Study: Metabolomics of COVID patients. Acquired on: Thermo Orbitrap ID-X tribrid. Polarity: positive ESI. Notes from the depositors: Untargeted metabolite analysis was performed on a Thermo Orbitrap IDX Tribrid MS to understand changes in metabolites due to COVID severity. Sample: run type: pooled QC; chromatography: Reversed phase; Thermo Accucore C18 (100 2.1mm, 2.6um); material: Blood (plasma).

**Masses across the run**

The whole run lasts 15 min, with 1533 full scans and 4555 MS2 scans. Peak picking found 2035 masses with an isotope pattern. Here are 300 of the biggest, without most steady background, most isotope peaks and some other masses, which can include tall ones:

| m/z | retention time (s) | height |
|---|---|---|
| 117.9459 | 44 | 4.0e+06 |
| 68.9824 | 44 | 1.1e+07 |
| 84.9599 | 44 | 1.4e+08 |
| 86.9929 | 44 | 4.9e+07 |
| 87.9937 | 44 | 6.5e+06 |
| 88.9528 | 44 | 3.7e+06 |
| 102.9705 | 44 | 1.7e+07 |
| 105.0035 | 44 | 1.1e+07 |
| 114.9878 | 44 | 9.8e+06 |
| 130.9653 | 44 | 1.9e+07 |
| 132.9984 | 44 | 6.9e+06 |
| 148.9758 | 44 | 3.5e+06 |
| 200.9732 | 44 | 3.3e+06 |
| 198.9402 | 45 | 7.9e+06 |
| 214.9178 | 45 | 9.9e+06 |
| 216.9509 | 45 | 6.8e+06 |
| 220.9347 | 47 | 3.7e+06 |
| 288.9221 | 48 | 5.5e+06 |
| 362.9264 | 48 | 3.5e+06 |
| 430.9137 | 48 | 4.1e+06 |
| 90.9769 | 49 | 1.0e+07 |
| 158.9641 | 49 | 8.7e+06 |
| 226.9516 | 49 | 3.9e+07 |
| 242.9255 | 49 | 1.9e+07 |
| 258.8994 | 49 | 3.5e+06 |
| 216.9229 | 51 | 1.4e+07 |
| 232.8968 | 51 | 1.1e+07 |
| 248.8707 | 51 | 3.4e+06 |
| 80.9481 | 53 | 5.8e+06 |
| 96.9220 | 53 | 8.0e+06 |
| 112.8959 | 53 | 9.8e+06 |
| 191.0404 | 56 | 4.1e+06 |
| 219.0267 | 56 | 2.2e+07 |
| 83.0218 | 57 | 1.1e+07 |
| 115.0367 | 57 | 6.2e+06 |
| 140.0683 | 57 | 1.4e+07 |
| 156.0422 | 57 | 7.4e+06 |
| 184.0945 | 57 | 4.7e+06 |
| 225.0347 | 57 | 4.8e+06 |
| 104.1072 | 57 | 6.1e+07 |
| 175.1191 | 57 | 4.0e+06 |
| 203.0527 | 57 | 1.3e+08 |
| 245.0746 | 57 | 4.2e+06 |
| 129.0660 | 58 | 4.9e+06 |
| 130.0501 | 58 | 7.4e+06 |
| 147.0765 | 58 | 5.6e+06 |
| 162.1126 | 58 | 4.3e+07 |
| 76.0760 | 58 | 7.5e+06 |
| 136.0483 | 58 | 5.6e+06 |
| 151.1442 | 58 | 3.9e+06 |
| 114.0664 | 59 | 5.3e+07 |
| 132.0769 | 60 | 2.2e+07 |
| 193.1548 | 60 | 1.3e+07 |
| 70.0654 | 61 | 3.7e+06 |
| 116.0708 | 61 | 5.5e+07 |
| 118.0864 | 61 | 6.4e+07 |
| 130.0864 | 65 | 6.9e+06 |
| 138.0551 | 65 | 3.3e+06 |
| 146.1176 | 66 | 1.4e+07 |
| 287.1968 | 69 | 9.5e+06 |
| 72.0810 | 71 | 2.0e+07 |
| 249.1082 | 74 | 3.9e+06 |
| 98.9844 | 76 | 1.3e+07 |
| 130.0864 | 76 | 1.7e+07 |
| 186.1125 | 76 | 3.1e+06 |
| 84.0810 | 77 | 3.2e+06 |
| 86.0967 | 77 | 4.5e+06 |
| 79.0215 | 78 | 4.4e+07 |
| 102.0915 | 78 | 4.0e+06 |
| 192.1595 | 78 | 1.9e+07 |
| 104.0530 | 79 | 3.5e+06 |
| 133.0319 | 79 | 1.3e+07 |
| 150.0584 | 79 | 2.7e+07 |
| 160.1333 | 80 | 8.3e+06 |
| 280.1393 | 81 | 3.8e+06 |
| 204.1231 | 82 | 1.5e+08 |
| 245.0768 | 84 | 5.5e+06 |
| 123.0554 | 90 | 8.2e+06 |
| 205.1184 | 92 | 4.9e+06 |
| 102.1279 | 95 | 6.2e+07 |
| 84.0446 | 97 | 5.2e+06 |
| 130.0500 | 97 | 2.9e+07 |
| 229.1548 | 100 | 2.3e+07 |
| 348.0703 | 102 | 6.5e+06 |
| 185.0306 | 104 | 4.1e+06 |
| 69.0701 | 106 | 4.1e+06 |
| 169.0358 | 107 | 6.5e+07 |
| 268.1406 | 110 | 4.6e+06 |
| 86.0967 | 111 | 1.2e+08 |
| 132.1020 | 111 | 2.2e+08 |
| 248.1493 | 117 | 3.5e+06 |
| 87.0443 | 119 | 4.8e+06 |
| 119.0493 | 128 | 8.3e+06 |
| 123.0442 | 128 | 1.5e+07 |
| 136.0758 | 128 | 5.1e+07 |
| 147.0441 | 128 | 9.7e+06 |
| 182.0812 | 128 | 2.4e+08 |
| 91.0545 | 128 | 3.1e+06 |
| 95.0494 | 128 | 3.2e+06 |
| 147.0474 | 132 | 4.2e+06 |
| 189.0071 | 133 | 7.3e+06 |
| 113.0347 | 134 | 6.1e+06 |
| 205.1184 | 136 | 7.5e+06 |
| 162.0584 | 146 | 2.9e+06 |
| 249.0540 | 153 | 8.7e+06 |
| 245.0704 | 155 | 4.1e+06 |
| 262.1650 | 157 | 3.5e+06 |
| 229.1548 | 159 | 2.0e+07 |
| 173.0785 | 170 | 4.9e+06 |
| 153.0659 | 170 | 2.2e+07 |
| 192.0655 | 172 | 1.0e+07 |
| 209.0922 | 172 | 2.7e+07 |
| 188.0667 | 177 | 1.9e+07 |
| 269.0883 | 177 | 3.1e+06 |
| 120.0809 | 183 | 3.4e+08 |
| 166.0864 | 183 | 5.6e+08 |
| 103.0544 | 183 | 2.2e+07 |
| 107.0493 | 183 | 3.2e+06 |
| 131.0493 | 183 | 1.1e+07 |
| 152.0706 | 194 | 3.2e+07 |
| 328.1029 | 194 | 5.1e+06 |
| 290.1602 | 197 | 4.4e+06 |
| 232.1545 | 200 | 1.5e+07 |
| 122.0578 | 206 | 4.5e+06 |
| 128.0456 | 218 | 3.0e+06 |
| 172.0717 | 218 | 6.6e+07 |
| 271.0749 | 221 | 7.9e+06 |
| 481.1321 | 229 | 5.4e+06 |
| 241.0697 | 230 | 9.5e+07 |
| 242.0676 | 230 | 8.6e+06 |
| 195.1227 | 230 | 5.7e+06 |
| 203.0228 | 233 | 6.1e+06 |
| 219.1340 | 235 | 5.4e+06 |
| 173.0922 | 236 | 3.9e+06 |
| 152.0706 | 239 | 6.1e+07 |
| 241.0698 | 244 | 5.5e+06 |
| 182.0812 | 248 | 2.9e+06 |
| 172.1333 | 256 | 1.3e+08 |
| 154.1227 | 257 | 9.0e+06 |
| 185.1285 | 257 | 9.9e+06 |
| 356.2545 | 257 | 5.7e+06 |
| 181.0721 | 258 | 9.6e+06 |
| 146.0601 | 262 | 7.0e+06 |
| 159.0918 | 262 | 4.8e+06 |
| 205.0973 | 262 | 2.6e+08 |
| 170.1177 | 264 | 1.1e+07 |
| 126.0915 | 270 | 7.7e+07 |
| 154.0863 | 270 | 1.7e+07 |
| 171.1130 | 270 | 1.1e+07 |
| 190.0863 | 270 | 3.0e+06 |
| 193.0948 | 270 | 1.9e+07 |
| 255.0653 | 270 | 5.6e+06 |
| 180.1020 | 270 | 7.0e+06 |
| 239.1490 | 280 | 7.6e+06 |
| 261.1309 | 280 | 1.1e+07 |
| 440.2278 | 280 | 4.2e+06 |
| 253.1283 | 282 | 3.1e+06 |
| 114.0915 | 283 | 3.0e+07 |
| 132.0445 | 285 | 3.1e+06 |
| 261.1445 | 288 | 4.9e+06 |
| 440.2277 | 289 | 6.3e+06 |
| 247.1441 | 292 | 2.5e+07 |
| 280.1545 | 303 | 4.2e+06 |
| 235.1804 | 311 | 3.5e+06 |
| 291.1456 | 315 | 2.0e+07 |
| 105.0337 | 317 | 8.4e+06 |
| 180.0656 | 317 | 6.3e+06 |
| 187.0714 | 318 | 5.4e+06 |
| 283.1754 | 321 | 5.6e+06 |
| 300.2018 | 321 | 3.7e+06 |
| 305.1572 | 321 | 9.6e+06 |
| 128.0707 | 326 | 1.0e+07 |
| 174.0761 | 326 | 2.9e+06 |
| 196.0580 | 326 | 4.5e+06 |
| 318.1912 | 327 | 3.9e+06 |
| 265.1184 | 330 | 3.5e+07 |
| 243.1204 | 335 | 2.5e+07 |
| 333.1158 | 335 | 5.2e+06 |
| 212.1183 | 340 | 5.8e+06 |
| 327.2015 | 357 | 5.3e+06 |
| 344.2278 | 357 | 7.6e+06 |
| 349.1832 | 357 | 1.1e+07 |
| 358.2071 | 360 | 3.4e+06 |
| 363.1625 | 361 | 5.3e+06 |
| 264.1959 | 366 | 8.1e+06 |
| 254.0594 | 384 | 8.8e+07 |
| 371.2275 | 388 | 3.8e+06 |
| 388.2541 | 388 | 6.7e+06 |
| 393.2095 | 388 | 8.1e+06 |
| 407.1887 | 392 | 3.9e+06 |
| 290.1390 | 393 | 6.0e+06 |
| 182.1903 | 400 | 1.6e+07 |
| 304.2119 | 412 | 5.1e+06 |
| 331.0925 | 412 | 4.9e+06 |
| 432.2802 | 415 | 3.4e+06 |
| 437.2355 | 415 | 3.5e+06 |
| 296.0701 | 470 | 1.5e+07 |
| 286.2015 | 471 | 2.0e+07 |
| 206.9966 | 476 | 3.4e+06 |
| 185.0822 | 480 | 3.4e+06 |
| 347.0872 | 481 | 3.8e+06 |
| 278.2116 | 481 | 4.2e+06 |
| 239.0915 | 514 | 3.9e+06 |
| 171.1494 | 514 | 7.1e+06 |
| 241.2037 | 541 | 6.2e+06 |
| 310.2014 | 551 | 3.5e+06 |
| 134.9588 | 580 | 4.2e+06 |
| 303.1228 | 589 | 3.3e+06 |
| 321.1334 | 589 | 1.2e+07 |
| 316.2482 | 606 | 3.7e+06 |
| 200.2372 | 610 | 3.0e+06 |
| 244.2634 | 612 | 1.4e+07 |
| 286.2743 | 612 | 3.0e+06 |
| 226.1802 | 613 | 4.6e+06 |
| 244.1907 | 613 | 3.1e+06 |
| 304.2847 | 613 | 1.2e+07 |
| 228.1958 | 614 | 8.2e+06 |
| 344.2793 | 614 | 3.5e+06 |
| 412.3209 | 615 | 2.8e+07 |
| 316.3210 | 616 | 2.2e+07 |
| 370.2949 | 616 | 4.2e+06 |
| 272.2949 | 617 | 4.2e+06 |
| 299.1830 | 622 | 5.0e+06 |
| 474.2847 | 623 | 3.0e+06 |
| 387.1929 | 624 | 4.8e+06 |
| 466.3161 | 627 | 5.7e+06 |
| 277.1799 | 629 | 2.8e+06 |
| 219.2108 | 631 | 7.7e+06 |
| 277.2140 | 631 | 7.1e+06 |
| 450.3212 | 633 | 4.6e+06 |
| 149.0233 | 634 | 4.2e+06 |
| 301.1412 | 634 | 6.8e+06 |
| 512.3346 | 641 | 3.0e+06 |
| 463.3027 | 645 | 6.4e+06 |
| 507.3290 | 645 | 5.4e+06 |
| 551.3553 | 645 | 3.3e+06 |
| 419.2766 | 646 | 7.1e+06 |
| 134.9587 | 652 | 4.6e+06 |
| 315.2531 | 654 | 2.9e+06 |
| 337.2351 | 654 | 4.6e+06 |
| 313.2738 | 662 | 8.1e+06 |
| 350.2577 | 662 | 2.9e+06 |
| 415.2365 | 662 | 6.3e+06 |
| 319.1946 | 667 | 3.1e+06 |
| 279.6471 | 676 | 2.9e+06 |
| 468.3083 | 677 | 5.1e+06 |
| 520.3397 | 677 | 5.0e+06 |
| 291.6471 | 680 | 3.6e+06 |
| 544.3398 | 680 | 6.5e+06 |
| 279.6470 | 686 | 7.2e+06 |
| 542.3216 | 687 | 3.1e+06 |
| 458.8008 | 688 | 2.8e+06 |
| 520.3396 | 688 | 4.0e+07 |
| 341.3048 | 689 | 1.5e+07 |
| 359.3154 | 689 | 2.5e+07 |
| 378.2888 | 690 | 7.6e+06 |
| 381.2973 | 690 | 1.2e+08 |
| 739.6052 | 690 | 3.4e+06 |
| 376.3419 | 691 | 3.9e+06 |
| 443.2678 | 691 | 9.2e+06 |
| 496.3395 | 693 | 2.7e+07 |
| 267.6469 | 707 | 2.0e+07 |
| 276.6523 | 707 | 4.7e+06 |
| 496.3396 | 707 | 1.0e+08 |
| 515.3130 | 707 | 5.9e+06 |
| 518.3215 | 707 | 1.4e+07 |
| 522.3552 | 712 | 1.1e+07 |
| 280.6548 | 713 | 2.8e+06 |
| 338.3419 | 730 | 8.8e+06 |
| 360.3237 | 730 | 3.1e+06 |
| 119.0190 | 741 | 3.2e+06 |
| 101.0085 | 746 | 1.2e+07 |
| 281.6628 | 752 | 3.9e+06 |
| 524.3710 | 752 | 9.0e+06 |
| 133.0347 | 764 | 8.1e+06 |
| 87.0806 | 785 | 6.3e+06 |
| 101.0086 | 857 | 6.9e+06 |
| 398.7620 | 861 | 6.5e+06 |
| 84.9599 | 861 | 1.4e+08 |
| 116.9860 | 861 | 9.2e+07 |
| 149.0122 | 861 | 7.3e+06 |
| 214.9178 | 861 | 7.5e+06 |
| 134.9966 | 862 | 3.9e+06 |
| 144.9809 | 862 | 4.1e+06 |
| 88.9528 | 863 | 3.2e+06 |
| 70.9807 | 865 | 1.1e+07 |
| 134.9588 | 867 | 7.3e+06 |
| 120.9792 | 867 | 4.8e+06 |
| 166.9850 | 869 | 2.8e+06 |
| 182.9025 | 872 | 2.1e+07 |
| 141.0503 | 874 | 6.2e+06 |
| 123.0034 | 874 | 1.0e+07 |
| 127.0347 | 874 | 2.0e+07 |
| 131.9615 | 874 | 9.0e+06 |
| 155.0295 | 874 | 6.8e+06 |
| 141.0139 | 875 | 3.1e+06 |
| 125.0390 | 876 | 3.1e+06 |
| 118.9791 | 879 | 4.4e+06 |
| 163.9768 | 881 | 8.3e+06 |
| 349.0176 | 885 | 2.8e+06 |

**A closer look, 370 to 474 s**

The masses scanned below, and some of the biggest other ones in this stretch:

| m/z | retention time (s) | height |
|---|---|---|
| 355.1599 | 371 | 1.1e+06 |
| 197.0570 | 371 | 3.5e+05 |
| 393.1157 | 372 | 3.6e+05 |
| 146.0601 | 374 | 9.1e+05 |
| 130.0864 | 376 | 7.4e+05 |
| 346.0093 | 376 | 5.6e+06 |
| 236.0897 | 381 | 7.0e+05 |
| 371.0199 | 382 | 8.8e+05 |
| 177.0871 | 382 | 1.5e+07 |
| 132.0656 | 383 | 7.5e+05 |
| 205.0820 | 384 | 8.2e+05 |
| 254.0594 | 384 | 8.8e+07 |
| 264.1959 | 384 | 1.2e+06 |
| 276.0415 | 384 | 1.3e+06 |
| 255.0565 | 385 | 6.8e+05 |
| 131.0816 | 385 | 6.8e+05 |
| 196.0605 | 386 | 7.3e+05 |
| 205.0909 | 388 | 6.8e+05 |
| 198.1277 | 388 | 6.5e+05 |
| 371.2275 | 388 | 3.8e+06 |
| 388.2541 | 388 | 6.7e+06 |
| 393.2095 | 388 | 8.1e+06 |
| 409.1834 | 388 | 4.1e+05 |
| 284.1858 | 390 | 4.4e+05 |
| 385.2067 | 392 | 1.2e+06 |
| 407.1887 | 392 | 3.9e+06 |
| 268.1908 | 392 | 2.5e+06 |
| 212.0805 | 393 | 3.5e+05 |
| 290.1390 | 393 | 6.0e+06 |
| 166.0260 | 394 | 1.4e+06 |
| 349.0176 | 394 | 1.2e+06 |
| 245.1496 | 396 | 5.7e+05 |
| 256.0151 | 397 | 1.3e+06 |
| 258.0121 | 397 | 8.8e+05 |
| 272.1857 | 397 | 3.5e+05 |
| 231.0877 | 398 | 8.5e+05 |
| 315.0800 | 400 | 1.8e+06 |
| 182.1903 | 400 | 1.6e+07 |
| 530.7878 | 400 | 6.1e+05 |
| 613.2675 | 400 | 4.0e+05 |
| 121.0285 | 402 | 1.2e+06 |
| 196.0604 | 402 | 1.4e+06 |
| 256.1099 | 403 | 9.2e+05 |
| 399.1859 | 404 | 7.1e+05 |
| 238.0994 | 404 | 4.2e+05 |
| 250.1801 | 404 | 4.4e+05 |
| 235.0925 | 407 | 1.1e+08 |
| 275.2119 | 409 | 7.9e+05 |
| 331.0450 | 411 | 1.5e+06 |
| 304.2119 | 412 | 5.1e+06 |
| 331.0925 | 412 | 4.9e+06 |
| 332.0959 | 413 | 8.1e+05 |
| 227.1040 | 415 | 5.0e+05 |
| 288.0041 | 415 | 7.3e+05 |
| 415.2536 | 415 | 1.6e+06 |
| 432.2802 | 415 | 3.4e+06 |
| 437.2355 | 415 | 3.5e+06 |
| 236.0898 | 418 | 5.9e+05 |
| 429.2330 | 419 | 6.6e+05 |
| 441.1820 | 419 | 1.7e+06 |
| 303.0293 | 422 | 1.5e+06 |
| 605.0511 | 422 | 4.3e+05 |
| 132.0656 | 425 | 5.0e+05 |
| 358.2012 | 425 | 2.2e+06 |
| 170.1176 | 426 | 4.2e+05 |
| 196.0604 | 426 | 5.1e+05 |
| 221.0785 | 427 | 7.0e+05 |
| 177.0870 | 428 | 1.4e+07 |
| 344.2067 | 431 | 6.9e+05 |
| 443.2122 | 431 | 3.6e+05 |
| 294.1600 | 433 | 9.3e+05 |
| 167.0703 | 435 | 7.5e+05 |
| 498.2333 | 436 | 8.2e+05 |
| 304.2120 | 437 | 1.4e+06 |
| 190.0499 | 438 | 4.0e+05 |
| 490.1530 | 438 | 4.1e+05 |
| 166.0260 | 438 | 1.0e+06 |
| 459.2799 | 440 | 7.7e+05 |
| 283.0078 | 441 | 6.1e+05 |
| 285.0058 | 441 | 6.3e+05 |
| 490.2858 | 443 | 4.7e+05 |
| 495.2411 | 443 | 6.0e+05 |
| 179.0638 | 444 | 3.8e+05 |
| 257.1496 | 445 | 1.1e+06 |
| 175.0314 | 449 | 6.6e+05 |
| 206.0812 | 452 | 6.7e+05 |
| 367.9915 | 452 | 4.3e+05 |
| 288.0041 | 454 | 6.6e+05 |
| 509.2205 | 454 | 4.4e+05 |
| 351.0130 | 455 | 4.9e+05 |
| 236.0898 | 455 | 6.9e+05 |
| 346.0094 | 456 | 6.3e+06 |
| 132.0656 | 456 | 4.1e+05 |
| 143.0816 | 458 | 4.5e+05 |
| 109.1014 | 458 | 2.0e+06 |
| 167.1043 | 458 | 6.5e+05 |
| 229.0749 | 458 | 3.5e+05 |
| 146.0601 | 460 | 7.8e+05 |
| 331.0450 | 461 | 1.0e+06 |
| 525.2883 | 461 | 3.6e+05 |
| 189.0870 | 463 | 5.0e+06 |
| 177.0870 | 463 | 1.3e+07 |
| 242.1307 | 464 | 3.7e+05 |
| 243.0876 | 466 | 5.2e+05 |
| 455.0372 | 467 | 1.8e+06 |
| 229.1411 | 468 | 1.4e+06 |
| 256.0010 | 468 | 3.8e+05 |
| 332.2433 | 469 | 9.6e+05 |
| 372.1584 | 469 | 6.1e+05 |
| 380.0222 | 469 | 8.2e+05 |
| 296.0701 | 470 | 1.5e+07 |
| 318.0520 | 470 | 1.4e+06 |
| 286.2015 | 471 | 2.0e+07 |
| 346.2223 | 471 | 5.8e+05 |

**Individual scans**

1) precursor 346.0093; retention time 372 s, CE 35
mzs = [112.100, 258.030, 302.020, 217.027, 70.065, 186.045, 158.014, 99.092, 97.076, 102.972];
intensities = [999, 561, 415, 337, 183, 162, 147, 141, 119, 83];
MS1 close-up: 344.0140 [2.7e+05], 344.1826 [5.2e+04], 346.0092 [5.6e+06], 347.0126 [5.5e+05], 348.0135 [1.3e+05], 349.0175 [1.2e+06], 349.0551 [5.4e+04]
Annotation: Precursor loses CO2 to 302.020. By mass alone: 99.092 C5H11N2+, 97.076 C5H9N2+, 70.065 C4H8N+. Commonly read as 70.065 (proline immonium), though other structures fit.

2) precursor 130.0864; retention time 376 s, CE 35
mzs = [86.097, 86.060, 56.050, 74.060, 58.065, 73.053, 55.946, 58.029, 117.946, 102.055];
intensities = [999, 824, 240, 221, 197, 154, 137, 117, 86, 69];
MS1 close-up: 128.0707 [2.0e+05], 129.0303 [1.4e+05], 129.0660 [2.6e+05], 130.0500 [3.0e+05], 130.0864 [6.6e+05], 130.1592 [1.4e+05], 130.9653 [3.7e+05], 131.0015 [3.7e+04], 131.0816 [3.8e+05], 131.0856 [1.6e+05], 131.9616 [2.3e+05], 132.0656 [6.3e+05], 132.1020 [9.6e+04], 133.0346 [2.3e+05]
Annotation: C6H12NO2+; most likely C6H11NO2 as [M+H]+. No structure assigned. Confidence 0.74.
Assigned peaks: m/z 56.050 C3H6N+ loss of C3H6O2; m/z 58.029 C2H4NO+ loss of C4H8O; m/z 58.065 C3H8N+ loss of C3H4O2; m/z 74.060 C3H8NO+ loss of C3H4O; m/z 86.060 C4H8NO+ loss of C2H4O; m/z 86.097 C5H12N+ loss of CO2; m/z 102.055 C4H8NO2+ loss of C2H4

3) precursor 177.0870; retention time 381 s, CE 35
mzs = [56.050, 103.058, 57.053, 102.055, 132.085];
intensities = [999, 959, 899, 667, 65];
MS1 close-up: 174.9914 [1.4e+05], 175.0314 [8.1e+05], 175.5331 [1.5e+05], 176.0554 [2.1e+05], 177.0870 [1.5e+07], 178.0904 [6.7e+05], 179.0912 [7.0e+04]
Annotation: [M+H]+ of C6H12N2O4, probably Ethylenediaminediacetic acid, O=C(O)CNCCNCC(=O)O. Some main peaks are unassigned, so the spectrum may be mixed.

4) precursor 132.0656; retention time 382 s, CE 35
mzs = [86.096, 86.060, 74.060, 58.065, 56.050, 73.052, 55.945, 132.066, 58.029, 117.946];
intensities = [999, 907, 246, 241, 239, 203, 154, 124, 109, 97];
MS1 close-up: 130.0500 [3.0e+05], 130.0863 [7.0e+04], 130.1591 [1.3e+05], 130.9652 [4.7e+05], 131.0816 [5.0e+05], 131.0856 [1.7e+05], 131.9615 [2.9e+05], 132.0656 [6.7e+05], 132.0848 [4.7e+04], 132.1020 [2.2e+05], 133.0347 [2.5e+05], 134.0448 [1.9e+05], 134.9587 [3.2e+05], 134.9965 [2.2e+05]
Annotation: Composition C5H10NO3+; not identified further. May be an in-source fragment. Confidence 0.99.
Assigned peaks: m/z 56.050 C3H6N+ loss of C2H4O3; m/z 58.029 C2H4NO+ loss of C3H6O2; m/z 58.065 C3H8N+ loss of C2H2O3; m/z 74.060 C3H8NO+ loss of C2H2O2; m/z 86.060 C4H8NO+ loss of CH2O2; m/z 132.066 C5H10NO3+ precursor

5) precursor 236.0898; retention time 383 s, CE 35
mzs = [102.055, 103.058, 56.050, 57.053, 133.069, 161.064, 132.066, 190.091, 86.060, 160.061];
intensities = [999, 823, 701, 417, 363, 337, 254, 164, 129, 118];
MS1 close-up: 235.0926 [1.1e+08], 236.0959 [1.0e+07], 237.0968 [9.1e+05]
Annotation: By mass alone: 160.061 C6H10NO4+, 132.066 C5H10NO3+, 102.055 C4H8NO2+, 86.060 C4H8NO+, 56.050 C3H6N+. The spectrum may be mixed.

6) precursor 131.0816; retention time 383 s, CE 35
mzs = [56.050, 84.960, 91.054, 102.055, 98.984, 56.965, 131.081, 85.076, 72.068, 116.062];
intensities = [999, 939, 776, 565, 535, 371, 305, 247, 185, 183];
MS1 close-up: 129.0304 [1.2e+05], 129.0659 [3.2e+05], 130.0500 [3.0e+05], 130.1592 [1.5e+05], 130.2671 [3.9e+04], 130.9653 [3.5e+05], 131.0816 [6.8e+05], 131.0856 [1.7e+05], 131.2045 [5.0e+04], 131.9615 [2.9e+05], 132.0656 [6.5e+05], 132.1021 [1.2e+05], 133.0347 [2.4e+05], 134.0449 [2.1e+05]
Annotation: C5H11N2O2+; most likely C5H10N2O2 as [M+H]+. No structure assigned. Some main peaks are unassigned, so the spectrum may be mixed.

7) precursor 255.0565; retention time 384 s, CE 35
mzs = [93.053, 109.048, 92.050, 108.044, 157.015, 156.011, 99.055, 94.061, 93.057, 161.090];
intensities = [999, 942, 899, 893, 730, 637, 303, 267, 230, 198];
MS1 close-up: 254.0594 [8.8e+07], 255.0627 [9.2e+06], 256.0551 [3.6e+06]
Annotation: By mass alone: 108.044 C6H6NO+, 99.055 C4H7N2O+, 92.050 C6H6N+. The spectrum may be mixed.

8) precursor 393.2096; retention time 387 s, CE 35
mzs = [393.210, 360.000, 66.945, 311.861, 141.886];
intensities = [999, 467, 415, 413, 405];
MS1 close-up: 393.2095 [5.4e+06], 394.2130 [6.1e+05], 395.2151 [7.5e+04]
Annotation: Composition C16H34NaO9+; not identified further. This ion alone may not settle the call. Some main peaks are unassigned, so the spectrum may be mixed.

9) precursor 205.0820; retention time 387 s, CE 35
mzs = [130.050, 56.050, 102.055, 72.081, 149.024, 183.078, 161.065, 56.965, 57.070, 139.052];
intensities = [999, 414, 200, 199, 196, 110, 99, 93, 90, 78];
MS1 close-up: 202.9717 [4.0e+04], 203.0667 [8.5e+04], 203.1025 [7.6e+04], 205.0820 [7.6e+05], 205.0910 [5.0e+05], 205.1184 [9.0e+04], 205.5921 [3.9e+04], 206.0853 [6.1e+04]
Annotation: C7H13N2O5+; most likely C7H12N2O5 as [M+H]+. No structure assigned. Confidence 0.90. Likely class: Carboxylic acids and derivatives.
Assigned peaks: m/z 56.050 C3H6N+ loss of C4H7NO5; m/z 57.070 C4H9+ loss of C3H4N2O5; m/z 72.081 C4H10N+ loss of C3H3NO5; m/z 102.055 C4H8NO2+ loss of C3H5NO3; m/z 130.050 C5H8NO3+ loss of C2H5NO2
Ranked candidates for C7H12N2O5 [M+H]+: 0.18 O=CN(CCNCC(=O)O)CC(=O)O (in silico); 0.04 glycyl-glutamate, NCC(=O)NC(CCC(=O)O)C(=O)O; 0.78 none of these

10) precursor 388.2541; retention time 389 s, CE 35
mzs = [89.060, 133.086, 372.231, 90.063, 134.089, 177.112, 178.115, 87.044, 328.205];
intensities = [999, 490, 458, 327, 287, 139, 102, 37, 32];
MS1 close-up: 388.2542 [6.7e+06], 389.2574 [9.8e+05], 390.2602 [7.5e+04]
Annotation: Comes out with scan 8, and together they fit one molecule, C16H34O9, as [M+Na]+ there and [M+NH4]+ here. [M+NH4]+ of C16H34O9, probably Octaethylene glycol, OCCOCCOCCOCCOCCOCCOCCOCCO. Confidence 0.79. Likely class: Organooxygen compounds.
Assigned peaks: m/z 89.060 C4H9O2+ from *CCOCCO; m/z 133.086 C6H13O3+ from *CCOCCOCCO; m/z 177.112 C8H17O4+ from *CCOCCOCCOCCO
Ranked candidates for C16H34O9 [M+NH4]+: 0.79 Octaethylene glycol, OCCOCCOCCOCCOCCOCCOCCOCCO; 0.21 none of these

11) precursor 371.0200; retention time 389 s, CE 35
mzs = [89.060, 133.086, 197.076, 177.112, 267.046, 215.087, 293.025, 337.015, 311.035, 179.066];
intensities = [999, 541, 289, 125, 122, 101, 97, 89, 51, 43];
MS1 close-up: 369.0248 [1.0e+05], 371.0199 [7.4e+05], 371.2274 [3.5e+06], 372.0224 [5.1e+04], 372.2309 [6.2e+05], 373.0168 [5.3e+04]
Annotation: By mass alone: 133.086 C6H13O3+, 89.060 C4H9O2+. Commonly read as 133.086 (polyethylene glycol unit), 89.060 (polyethylene glycol unit), though other structures fit. The spectrum may be mixed.

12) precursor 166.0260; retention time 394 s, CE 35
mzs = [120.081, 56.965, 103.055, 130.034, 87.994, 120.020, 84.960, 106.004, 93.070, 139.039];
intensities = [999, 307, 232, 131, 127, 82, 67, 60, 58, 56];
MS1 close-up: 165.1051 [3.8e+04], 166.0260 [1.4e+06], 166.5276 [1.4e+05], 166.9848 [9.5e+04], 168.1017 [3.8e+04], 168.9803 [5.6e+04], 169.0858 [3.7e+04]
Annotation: Unassigned.

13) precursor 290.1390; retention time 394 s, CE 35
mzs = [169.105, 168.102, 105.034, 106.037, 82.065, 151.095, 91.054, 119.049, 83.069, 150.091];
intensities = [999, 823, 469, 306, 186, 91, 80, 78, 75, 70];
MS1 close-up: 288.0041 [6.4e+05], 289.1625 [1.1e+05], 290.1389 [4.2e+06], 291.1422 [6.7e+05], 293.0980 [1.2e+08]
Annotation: Composition C16H20NO4+; not identified further. Confidence 1.00. Likely class: Benzene and substituted derivatives.
Assigned peaks: m/z 82.065 C5H8N+; m/z 91.054 C7H7+ loss of C9H13NO4; m/z 105.034 C7H5O+ loss of C9H15NO3; m/z 119.049 C8H7O+ loss of C8H13NO3; m/z 150.091 C9H12NO+ loss of C7H8O3; m/z 168.102 C9H14NO2+ loss of C7H6O2

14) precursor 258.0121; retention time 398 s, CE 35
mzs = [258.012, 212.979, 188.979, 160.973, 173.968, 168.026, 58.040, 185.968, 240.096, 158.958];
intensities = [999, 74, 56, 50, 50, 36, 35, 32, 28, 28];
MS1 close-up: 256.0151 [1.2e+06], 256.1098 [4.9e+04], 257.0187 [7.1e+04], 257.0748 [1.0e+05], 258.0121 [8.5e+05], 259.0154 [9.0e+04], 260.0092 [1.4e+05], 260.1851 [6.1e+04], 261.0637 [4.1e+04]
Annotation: Likely inorganic or metal-containing ion. Confidence 0.80.

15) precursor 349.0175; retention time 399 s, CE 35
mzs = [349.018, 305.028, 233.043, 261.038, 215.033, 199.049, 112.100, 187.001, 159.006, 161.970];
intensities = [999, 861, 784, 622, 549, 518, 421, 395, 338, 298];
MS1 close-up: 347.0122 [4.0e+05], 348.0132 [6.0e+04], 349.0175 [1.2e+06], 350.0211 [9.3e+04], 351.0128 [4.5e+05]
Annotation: Precursor loses CO2 to 305.028.

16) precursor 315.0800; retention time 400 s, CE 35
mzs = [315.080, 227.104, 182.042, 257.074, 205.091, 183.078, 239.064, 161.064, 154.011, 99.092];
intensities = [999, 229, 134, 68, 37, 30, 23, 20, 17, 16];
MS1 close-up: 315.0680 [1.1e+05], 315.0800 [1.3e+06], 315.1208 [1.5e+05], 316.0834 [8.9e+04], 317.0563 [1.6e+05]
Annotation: Composition C10H16N2NaO8+; not identified further.

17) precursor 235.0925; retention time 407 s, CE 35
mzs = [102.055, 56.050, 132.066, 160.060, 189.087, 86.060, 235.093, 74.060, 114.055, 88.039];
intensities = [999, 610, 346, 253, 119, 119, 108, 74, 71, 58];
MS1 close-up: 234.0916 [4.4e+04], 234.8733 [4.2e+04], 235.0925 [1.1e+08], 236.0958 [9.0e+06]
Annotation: [M+H]+ of C8H14N2O6, probably Ethylenediaminetriacetic acid, O=C(O)CNCCN(CC(=O)O)CC(=O)O. Confidence 0.71. Likely class: Carboxylic acids and derivatives.
Assigned peaks: m/z 56.050 C3H6N+ loss of C5H9NO6; m/z 74.060 C3H8NO+ loss of C5H7NO5; m/z 86.060 C4H8NO+ loss of C4H7NO5; m/z 88.039 C3H6NO2+ loss of C5H9NO4; m/z 102.055 C4H8NO2+ from *CCNCC(=O)O; m/z 114.055 C5H8NO2+ loss of C3H7NO4; m/z 132.066 C5H10NO3+ loss of C3H5NO3; m/z 160.060 C6H10NO4+ from *CCN(CC(=O)O)CC(=O)O; m/z 189.087 C7H13N2O4+ loss of CH2O2; m/z 235.093 C8H15N2O6+ precursor
Ranked candidates for C8H14N2O6 [M+H]+: 0.71 Ethylenediaminetriacetic acid, O=C(O)CNCCN(CC(=O)O)CC(=O)O; 0.29 none of these

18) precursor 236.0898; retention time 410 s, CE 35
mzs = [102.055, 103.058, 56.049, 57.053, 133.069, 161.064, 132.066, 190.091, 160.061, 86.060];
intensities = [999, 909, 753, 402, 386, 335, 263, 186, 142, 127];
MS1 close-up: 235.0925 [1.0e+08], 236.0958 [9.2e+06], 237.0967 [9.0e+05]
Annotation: By mass alone: 160.061 C6H10NO4+, 132.066 C5H10NO3+, 102.055 C4H8NO2+, 86.060 C4H8NO+, 56.049 C3H6N+. The spectrum may be mixed.

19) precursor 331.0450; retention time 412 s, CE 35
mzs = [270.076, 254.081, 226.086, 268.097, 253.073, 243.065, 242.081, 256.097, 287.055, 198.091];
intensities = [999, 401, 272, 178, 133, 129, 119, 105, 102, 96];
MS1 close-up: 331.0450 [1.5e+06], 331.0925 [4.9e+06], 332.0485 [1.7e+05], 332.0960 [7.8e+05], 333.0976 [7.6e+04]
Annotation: Likely metal adduct ion. Confidence 0.69. The spectrum may be mixed.

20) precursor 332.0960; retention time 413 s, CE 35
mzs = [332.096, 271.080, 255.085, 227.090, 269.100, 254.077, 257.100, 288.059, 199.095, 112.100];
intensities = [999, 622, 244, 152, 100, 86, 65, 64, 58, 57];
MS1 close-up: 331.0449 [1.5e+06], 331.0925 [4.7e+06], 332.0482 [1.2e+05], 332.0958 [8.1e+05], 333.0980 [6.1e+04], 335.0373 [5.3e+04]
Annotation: Best ion formula, uncertain: C16H15N2O6+. What was isolated is the M+1 isotope of that ion.

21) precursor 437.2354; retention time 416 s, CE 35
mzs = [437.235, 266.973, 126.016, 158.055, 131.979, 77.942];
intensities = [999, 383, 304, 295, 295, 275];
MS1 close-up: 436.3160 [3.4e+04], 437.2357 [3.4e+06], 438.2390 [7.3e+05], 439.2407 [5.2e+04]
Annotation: Composition C18H38NaO10+; not identified further. This ion alone may not settle the call.

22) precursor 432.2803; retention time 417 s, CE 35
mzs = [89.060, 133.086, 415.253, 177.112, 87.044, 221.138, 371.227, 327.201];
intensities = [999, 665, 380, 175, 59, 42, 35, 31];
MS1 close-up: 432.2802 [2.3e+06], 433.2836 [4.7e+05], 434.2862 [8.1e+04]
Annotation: Elutes with scan 21, and the two masses fit one molecule, C18H38O10, as [M+Na]+ there and [M+NH4]+ here. [M+NH4]+ of C18H38O10, probably Nonaethylene glycol, OCCOCCOCCOCCOCCOCCOCCOCCOCCO. Confidence 0.88. Likely class: Organooxygen compounds.
Assigned peaks: m/z 87.044 C4H7O2+; m/z 89.060 C4H9O2+ from *CCOCCO; m/z 133.086 C6H13O3+ from *CCOCCOCCO; m/z 177.112 C8H17O4+ from *CCOCCOCCOCCO; m/z 221.138 C10H21O5+ from *CCOCCOCCOCCOCCO; m/z 415.253 C18H39O10+ loss of NH3
Ranked candidates for C18H38O10 [M+NH4]+: 0.88 Nonaethylene glycol, OCCOCCOCCOCCOCCOCCOCCOCCOCCO; 0.12 none of these

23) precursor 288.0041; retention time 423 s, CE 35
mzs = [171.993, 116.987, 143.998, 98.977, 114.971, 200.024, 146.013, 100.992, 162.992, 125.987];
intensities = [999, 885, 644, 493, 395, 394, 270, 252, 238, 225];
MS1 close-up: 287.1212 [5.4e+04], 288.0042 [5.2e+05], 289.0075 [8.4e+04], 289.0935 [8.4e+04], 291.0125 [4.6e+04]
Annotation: Candidate ion formulas, none certain: C6H12NO8P2+, score 0.10.

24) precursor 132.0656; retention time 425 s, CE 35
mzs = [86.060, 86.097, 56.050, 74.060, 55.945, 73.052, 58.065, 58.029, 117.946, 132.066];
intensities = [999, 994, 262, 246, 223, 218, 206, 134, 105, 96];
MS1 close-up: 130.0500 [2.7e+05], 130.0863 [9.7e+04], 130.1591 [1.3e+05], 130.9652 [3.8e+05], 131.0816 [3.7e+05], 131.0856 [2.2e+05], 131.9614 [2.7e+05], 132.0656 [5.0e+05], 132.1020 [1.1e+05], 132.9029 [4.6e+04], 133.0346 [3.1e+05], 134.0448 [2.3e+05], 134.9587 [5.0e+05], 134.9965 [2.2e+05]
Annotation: C5H10NO3+; most likely C5H9NO3 as [M+H]+. No structure assigned. Confidence 0.86.
Assigned peaks: m/z 56.050 C3H6N+ loss of C2H4O3; m/z 58.029 C2H4NO+ loss of C3H6O2; m/z 58.065 C3H8N+ loss of C2H2O3; m/z 74.060 C3H8NO+ loss of C2H2O2; m/z 86.060 C4H8NO+ loss of CH2O2; m/z 132.066 C5H10NO3+ precursor

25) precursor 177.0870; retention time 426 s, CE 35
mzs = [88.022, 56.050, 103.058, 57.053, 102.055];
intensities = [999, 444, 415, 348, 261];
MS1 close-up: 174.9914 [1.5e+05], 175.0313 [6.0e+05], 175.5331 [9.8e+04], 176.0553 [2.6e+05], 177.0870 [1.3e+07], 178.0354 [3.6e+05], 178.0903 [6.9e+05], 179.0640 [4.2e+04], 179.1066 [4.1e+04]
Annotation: Composition C6H13N2O4+; not identified further. Some main peaks are unassigned, so the spectrum may be mixed.

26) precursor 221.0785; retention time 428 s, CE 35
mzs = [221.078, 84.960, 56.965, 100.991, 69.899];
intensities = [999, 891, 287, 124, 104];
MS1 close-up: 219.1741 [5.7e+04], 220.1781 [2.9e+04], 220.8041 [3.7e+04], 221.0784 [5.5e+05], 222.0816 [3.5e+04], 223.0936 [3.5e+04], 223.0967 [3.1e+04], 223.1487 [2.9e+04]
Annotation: Best ion formula, uncertain: C10H14NaO4+. This ion alone may not settle the call. Some main peaks are unassigned, so the spectrum may be mixed.

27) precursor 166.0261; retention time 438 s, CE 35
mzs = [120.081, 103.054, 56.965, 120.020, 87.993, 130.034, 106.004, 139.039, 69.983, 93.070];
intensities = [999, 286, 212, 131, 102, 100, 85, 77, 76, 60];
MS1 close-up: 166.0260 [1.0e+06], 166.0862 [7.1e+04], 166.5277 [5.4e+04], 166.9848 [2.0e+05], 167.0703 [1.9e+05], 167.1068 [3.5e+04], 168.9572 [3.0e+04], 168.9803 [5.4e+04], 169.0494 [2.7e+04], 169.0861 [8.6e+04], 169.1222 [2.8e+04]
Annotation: Precursor loses CH2O2 to 120.020.

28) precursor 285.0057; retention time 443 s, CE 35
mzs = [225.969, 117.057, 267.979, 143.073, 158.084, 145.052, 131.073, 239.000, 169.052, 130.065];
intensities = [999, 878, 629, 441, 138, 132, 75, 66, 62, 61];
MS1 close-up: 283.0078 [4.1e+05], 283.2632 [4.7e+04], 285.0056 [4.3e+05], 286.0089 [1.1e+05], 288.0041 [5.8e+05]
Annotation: Precursor loses NH3 to 267.979.

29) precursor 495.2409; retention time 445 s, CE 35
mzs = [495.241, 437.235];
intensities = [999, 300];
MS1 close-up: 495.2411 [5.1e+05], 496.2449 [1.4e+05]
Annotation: Best ion formula, uncertain: C20H40NaO12+. Confidence 0.57.
Assigned peaks: m/z 437.235 C18H38NaO10+ loss of C2H2O2; m/z 495.241 C20H40NaO12+ precursor

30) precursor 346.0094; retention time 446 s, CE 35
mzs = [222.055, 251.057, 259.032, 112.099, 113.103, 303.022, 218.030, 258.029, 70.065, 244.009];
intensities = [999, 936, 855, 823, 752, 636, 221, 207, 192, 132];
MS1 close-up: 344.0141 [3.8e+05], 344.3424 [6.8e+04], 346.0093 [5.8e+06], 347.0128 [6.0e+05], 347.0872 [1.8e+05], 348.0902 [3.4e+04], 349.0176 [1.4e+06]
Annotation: By mass alone: 70.065 C4H8N+. Commonly read as 70.065 (proline immonium), though other structures fit.

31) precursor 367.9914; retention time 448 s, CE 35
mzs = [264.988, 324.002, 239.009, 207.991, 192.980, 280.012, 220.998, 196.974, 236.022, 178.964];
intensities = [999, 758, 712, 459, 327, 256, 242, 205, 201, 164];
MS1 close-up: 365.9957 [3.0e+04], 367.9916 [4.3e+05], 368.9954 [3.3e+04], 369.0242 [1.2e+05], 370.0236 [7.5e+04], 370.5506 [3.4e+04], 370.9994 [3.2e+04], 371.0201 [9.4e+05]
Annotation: Probably not a sample metabolite as such: iron adduct ion, FeC9H14NO11+. Confidence 0.84.

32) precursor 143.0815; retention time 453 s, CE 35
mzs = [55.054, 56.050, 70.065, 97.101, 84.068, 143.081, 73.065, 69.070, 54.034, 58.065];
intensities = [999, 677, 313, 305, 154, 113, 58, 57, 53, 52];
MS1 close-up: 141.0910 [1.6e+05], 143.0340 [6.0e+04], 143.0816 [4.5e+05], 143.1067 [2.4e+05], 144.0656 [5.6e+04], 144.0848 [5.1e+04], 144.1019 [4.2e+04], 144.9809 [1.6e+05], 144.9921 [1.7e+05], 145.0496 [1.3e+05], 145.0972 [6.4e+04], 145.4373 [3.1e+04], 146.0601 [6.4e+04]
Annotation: C6H11N2O2+; most likely C6H10N2O2 as [M+H]+. No structure assigned. Confidence 0.78.
Assigned peaks: m/z 54.034 C3H4N+ loss of C3H7NO2; m/z 55.054 C4H7+ loss of C2H4N2O2; m/z 56.050 C3H6N+ loss of C3H5NO2; m/z 58.065 C3H8N+ loss of C3H3NO2; m/z 69.070 C5H9+ loss of CH2N2O2; m/z 70.065 C4H8N+ loss of C2H3NO2; m/z 73.065 C4H9O+ loss of C2H2N2O; m/z 143.081 C6H11N2O2+ precursor
Ranked candidates for C6H10N2O2 [M+H]+: 0.36 1,5,6,7,8,8a-hexahydro-[1,3]oxazolo[3,4-a]pyrazin-3-one, O=C1OCC2CNCCN12; 0.64 none of these

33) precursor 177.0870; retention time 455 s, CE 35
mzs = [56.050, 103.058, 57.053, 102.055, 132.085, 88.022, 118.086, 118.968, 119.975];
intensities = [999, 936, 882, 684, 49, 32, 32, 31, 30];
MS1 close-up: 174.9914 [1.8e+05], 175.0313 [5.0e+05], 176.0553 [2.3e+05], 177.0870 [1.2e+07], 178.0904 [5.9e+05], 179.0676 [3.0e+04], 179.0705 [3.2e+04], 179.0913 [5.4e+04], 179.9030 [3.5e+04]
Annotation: [M+H]+ of C6H12N2O4, probably Ethylenediaminediacetic acid, O=C(O)CNCCNCC(=O)O. Some main peaks are unassigned, so the spectrum may be mixed.

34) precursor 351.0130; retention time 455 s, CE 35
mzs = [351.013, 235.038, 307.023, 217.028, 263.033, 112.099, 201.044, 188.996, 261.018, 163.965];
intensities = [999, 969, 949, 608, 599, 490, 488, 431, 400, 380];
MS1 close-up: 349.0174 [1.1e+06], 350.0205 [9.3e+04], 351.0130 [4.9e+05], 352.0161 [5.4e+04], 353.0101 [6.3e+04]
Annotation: Candidate ion formulas, none certain: C10H11N2O10S+, score 0.41. Precursor loses CO2 to 307.023.

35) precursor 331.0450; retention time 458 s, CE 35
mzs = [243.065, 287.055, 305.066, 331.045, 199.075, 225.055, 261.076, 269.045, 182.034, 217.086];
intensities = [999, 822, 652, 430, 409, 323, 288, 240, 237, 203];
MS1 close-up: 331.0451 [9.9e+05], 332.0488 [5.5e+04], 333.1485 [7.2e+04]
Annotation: Probably not a sample metabolite as such: calcium adduct ion, CaC10H15N2O8+. Confidence 0.63.

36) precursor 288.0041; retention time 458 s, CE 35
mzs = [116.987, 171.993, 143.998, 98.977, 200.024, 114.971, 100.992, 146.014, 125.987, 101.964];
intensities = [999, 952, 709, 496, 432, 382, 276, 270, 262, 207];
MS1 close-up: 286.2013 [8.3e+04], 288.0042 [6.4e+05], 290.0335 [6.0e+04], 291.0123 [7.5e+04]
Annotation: Not annotated.

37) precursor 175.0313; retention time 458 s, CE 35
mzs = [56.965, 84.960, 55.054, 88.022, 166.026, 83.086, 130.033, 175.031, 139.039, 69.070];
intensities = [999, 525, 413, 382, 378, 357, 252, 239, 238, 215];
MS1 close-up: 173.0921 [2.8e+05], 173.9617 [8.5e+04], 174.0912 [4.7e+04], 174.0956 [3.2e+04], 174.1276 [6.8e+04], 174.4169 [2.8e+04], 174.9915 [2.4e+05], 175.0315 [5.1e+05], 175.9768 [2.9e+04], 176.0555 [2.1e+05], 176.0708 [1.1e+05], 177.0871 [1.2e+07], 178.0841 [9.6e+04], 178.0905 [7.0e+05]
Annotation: No annotation.

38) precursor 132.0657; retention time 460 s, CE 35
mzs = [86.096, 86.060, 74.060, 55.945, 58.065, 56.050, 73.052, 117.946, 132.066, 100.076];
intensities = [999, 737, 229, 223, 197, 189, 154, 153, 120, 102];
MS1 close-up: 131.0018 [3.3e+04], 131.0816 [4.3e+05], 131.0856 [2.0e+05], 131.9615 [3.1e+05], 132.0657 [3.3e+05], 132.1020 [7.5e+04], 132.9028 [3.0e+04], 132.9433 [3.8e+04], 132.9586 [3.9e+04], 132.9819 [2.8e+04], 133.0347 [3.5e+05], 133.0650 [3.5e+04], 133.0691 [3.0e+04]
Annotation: C5H10NO3+; most likely C5H9NO3 as [M+H]+. No structure assigned. Confidence 0.86. The spectrum may be mixed.
Assigned peaks: m/z 56.050 C3H6N+ loss of C2H4O3; m/z 58.065 C3H8N+ loss of C2H2O3; m/z 74.060 C3H8NO+ loss of C2H2O2; m/z 86.060 C4H8NO+ loss of CH2O2; m/z 132.066 C5H10NO3+ precursor

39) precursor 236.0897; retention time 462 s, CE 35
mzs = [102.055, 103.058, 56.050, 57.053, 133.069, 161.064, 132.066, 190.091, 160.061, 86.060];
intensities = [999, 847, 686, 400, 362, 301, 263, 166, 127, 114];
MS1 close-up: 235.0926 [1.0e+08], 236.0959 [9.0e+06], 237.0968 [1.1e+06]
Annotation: By mass alone: 160.061 C6H10NO4+, 132.066 C5H10NO3+, 102.055 C4H8NO2+, 86.060 C4H8NO+, 56.050 C3H6N+. The spectrum may be mixed.

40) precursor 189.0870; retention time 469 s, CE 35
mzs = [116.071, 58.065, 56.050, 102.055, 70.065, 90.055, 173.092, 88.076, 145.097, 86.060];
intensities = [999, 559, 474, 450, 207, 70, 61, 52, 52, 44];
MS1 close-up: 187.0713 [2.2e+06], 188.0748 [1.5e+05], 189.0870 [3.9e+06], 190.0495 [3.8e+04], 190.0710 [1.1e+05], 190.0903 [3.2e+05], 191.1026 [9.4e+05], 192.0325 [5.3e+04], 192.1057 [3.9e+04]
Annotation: Composition C7H13N2O4+; not identified further. Confidence 0.98. Likely class: Carboxylic acids and derivatives.
Assigned peaks: m/z 56.050 C3H6N+ loss of C4H7NO4; m/z 58.065 C3H8N+ loss of C4H5NO4; m/z 70.065 C4H8N+ loss of C3H5NO4; m/z 86.060 C4H8NO+ loss of C3H5NO3; m/z 88.076 C4H10NO+ loss of C3H3NO3; m/z 90.055 C3H8NO2+ loss of C4H5NO2; m/z 102.055 C4H8NO2+ loss of C3H5NO2; m/z 116.071 C5H10NO2+ loss of C2H3NO2; m/z 145.097 C6H13N2O2+ loss of CO2

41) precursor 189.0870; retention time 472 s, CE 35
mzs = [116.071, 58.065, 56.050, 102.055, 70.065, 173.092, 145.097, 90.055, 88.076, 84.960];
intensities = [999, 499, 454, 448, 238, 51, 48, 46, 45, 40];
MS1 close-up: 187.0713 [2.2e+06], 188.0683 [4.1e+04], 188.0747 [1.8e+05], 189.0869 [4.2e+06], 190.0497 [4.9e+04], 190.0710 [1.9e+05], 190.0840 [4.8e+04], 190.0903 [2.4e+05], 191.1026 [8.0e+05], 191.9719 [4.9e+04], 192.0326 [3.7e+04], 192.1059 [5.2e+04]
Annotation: Composition C7H13N2O4+; not identified further. Confidence 0.98. Likely class: Carboxylic acids and derivatives.
Assigned peaks: m/z 56.050 C3H6N+ loss of C4H7NO4; m/z 58.065 C3H8N+ loss of C4H5NO4; m/z 70.065 C4H8N+ loss of C3H5NO4; m/z 88.076 C4H10NO+ loss of C3H3NO3; m/z 90.055 C3H8NO2+ loss of C4H5NO2; m/z 102.055 C4H8NO2+ loss of C3H5NO2; m/z 116.071 C5H10NO2+ loss of C2H3NO2; m/z 145.097 C6H13N2O2+ loss of CO2

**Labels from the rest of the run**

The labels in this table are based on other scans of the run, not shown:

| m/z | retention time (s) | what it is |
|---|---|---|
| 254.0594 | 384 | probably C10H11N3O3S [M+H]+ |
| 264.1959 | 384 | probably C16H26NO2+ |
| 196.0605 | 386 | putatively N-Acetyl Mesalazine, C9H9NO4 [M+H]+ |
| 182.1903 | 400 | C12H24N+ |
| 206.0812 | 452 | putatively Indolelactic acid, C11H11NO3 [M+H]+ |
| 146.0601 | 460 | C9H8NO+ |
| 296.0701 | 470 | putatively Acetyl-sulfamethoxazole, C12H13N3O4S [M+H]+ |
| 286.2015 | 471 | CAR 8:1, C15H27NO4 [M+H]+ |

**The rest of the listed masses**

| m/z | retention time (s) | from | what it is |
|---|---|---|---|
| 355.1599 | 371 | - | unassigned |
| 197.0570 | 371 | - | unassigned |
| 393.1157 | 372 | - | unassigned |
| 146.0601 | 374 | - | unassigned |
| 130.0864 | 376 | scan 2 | probably C6H11NO2 [M+H]+ |
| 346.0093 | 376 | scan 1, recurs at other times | unassigned (perhaps background, or a peak's tail) |
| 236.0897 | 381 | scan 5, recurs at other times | unassigned (perhaps background, or a peak's tail) |
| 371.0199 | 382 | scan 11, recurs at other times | unassigned (perhaps background, or a peak's tail) |
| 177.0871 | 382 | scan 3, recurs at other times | likely Ethylenediaminediacetic acid, C6H12N2O4 [M+H]+ (the spectrum may be mixed) (perhaps background, or a peak's tail) |
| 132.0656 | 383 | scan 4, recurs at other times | C5H10NO3+ (perhaps background, or a peak's tail) |
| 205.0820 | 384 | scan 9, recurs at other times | probably C7H12N2O5 [M+H]+ (perhaps background, or a peak's tail) |
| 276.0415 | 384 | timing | probably [M+Na]+ of the molecule that gives 254.0594 (C10H11N3O3S) |
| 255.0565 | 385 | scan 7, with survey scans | probably an isotope peak of 254.0594 |
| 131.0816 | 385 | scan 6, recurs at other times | probably C5H10N2O2 [M+H]+ (the spectrum may be mixed) (perhaps background, or a peak's tail) |
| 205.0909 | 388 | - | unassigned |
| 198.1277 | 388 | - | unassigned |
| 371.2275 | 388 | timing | probably [M+H]+ of the molecule that gives 388.2541 (likely Octaethylene glycol), usually a lab contaminant |
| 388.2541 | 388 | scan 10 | likely Octaethylene glycol, C16H34O9 [M+NH4]+, usually a lab contaminant |
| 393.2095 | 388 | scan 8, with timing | probably [M+Na]+ of the molecule that gives 388.2541 (likely Octaethylene glycol), usually a lab contaminant |
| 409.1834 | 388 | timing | probably [M+K]+ of the molecule that gives 388.2541 (likely Octaethylene glycol), usually a lab contaminant |
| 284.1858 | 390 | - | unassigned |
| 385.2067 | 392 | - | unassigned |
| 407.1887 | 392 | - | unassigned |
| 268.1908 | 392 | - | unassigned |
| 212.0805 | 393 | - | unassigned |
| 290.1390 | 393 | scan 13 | C16H20NO4+ |
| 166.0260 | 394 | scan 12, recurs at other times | unassigned (perhaps background, or a peak's tail) |
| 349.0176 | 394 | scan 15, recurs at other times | unassigned (perhaps background, or a peak's tail) |
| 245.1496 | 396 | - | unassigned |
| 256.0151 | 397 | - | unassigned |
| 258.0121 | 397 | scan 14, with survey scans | probably an isotope peak of 256.0151 |
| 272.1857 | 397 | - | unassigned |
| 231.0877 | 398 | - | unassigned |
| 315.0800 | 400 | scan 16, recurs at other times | probably C10H16N2NaO8+ (perhaps background, or a peak's tail) |
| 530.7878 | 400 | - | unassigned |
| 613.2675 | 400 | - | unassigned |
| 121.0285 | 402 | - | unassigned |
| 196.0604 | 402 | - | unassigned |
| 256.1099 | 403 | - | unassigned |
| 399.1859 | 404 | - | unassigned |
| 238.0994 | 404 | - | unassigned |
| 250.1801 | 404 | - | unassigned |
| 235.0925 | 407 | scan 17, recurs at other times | likely Ethylenediaminetriacetic acid, C8H14N2O6 [M+H]+ (perhaps background, or a peak's tail) |
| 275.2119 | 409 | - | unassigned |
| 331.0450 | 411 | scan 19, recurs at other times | probably a metal adduct ion (perhaps background, or a peak's tail) |
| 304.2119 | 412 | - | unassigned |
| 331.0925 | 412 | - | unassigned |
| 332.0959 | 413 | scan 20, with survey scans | probably an isotope peak of 331.0925 |
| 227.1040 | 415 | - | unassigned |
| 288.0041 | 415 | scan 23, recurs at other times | unassigned (perhaps background, or a peak's tail) |
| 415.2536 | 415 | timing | probably [M+H]+ of the molecule that gives 432.2802 (likely Nonaethylene glycol), usually a lab contaminant |
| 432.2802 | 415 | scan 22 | likely Nonaethylene glycol, C18H38O10 [M+NH4]+, usually a lab contaminant |
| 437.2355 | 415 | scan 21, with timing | probably [M+Na]+ of the molecule that gives 432.2802 (likely Nonaethylene glycol), usually a lab contaminant |
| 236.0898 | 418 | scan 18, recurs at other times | unassigned (perhaps background, or a peak's tail) |
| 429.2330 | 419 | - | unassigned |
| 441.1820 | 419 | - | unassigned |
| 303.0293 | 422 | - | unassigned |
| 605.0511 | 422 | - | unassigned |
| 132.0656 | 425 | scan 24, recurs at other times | probably C5H9NO3 [M+H]+ (perhaps background, or a peak's tail) |
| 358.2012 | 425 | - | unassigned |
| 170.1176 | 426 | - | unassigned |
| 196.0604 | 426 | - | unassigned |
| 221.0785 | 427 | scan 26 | tentatively C10H14NaO4+ (the spectrum may be mixed) |
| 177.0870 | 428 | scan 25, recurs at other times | probably C6H13N2O4+ (the spectrum may be mixed) (perhaps background, or a peak's tail) |
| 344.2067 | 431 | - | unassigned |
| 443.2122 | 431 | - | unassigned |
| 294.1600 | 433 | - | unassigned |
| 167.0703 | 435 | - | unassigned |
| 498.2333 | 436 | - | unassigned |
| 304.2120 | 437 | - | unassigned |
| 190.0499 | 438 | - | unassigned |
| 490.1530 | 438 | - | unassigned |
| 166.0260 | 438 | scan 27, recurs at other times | unassigned (perhaps background, or a peak's tail) |
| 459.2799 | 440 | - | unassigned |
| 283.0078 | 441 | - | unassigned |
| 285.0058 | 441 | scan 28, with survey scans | probably an isotope peak of 283.0078 |
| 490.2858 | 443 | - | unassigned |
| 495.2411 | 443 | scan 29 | tentatively C20H40NaO12+ |
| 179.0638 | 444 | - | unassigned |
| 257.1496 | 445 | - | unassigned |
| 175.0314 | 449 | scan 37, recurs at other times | unassigned (perhaps background, or a peak's tail) |
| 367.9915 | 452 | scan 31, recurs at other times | probably an iron adduct ion (perhaps background, or a peak's tail) |
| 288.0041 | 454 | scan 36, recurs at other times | unassigned (perhaps background, or a peak's tail) |
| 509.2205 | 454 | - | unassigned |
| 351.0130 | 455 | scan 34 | unassigned |
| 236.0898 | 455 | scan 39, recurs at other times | unassigned (perhaps background, or a peak's tail) |
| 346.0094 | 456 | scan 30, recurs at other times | unassigned (perhaps background, or a peak's tail) |
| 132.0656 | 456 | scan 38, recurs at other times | probably C5H9NO3 [M+H]+ (the spectrum may be mixed) (perhaps background, or a peak's tail) |
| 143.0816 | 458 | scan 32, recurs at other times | probably C6H10N2O2 [M+H]+ (perhaps background, or a peak's tail) |
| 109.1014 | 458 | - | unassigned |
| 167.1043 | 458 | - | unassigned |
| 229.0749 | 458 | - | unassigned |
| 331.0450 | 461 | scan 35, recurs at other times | probably a calcium adduct ion (perhaps background, or a peak's tail) |
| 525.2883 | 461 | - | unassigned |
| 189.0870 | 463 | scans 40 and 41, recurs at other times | C7H13N2O4+ (perhaps background, or a peak's tail) |
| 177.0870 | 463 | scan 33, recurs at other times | likely Ethylenediaminediacetic acid, C6H12N2O4 [M+H]+ (the spectrum may be mixed) (perhaps background, or a peak's tail) |
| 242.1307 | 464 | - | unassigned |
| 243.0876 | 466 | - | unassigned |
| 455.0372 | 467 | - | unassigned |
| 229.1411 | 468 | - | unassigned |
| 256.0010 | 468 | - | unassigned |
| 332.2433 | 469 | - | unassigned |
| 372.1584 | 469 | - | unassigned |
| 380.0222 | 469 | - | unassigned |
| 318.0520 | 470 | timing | probably [M+Na]+ of the molecule that gives 296.0701 (putatively Acetyl-sulfamethoxazole) |
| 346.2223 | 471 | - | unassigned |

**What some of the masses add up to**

- At 384 s, 2 masses probably come from one molecule, C10H11N3O3S: 254.0594 [M+H]+ and 276.0415 [M+Na]+.
- At 388 s, 4 masses probably come from one molecule, likely Octaethylene glycol (C16H34O9), usually a lab contaminant: 388.2541 [M+NH4]+, 371.2275 [M+H]+, 393.2095 [M+Na]+ and 409.1834 [M+K]+.
- At 415 s, 3 masses probably come from one molecule, likely Nonaethylene glycol (C18H38O10), usually a lab contaminant: 432.2802 [M+NH4]+, 415.2536 [M+H]+ and 437.2355 [M+Na]+.
- At 470 s, 2 masses probably come from one molecule, putatively Acetyl-sulfamethoxazole (C12H13N3O4S): 296.0701 [M+H]+ and 318.0520 [M+Na]+.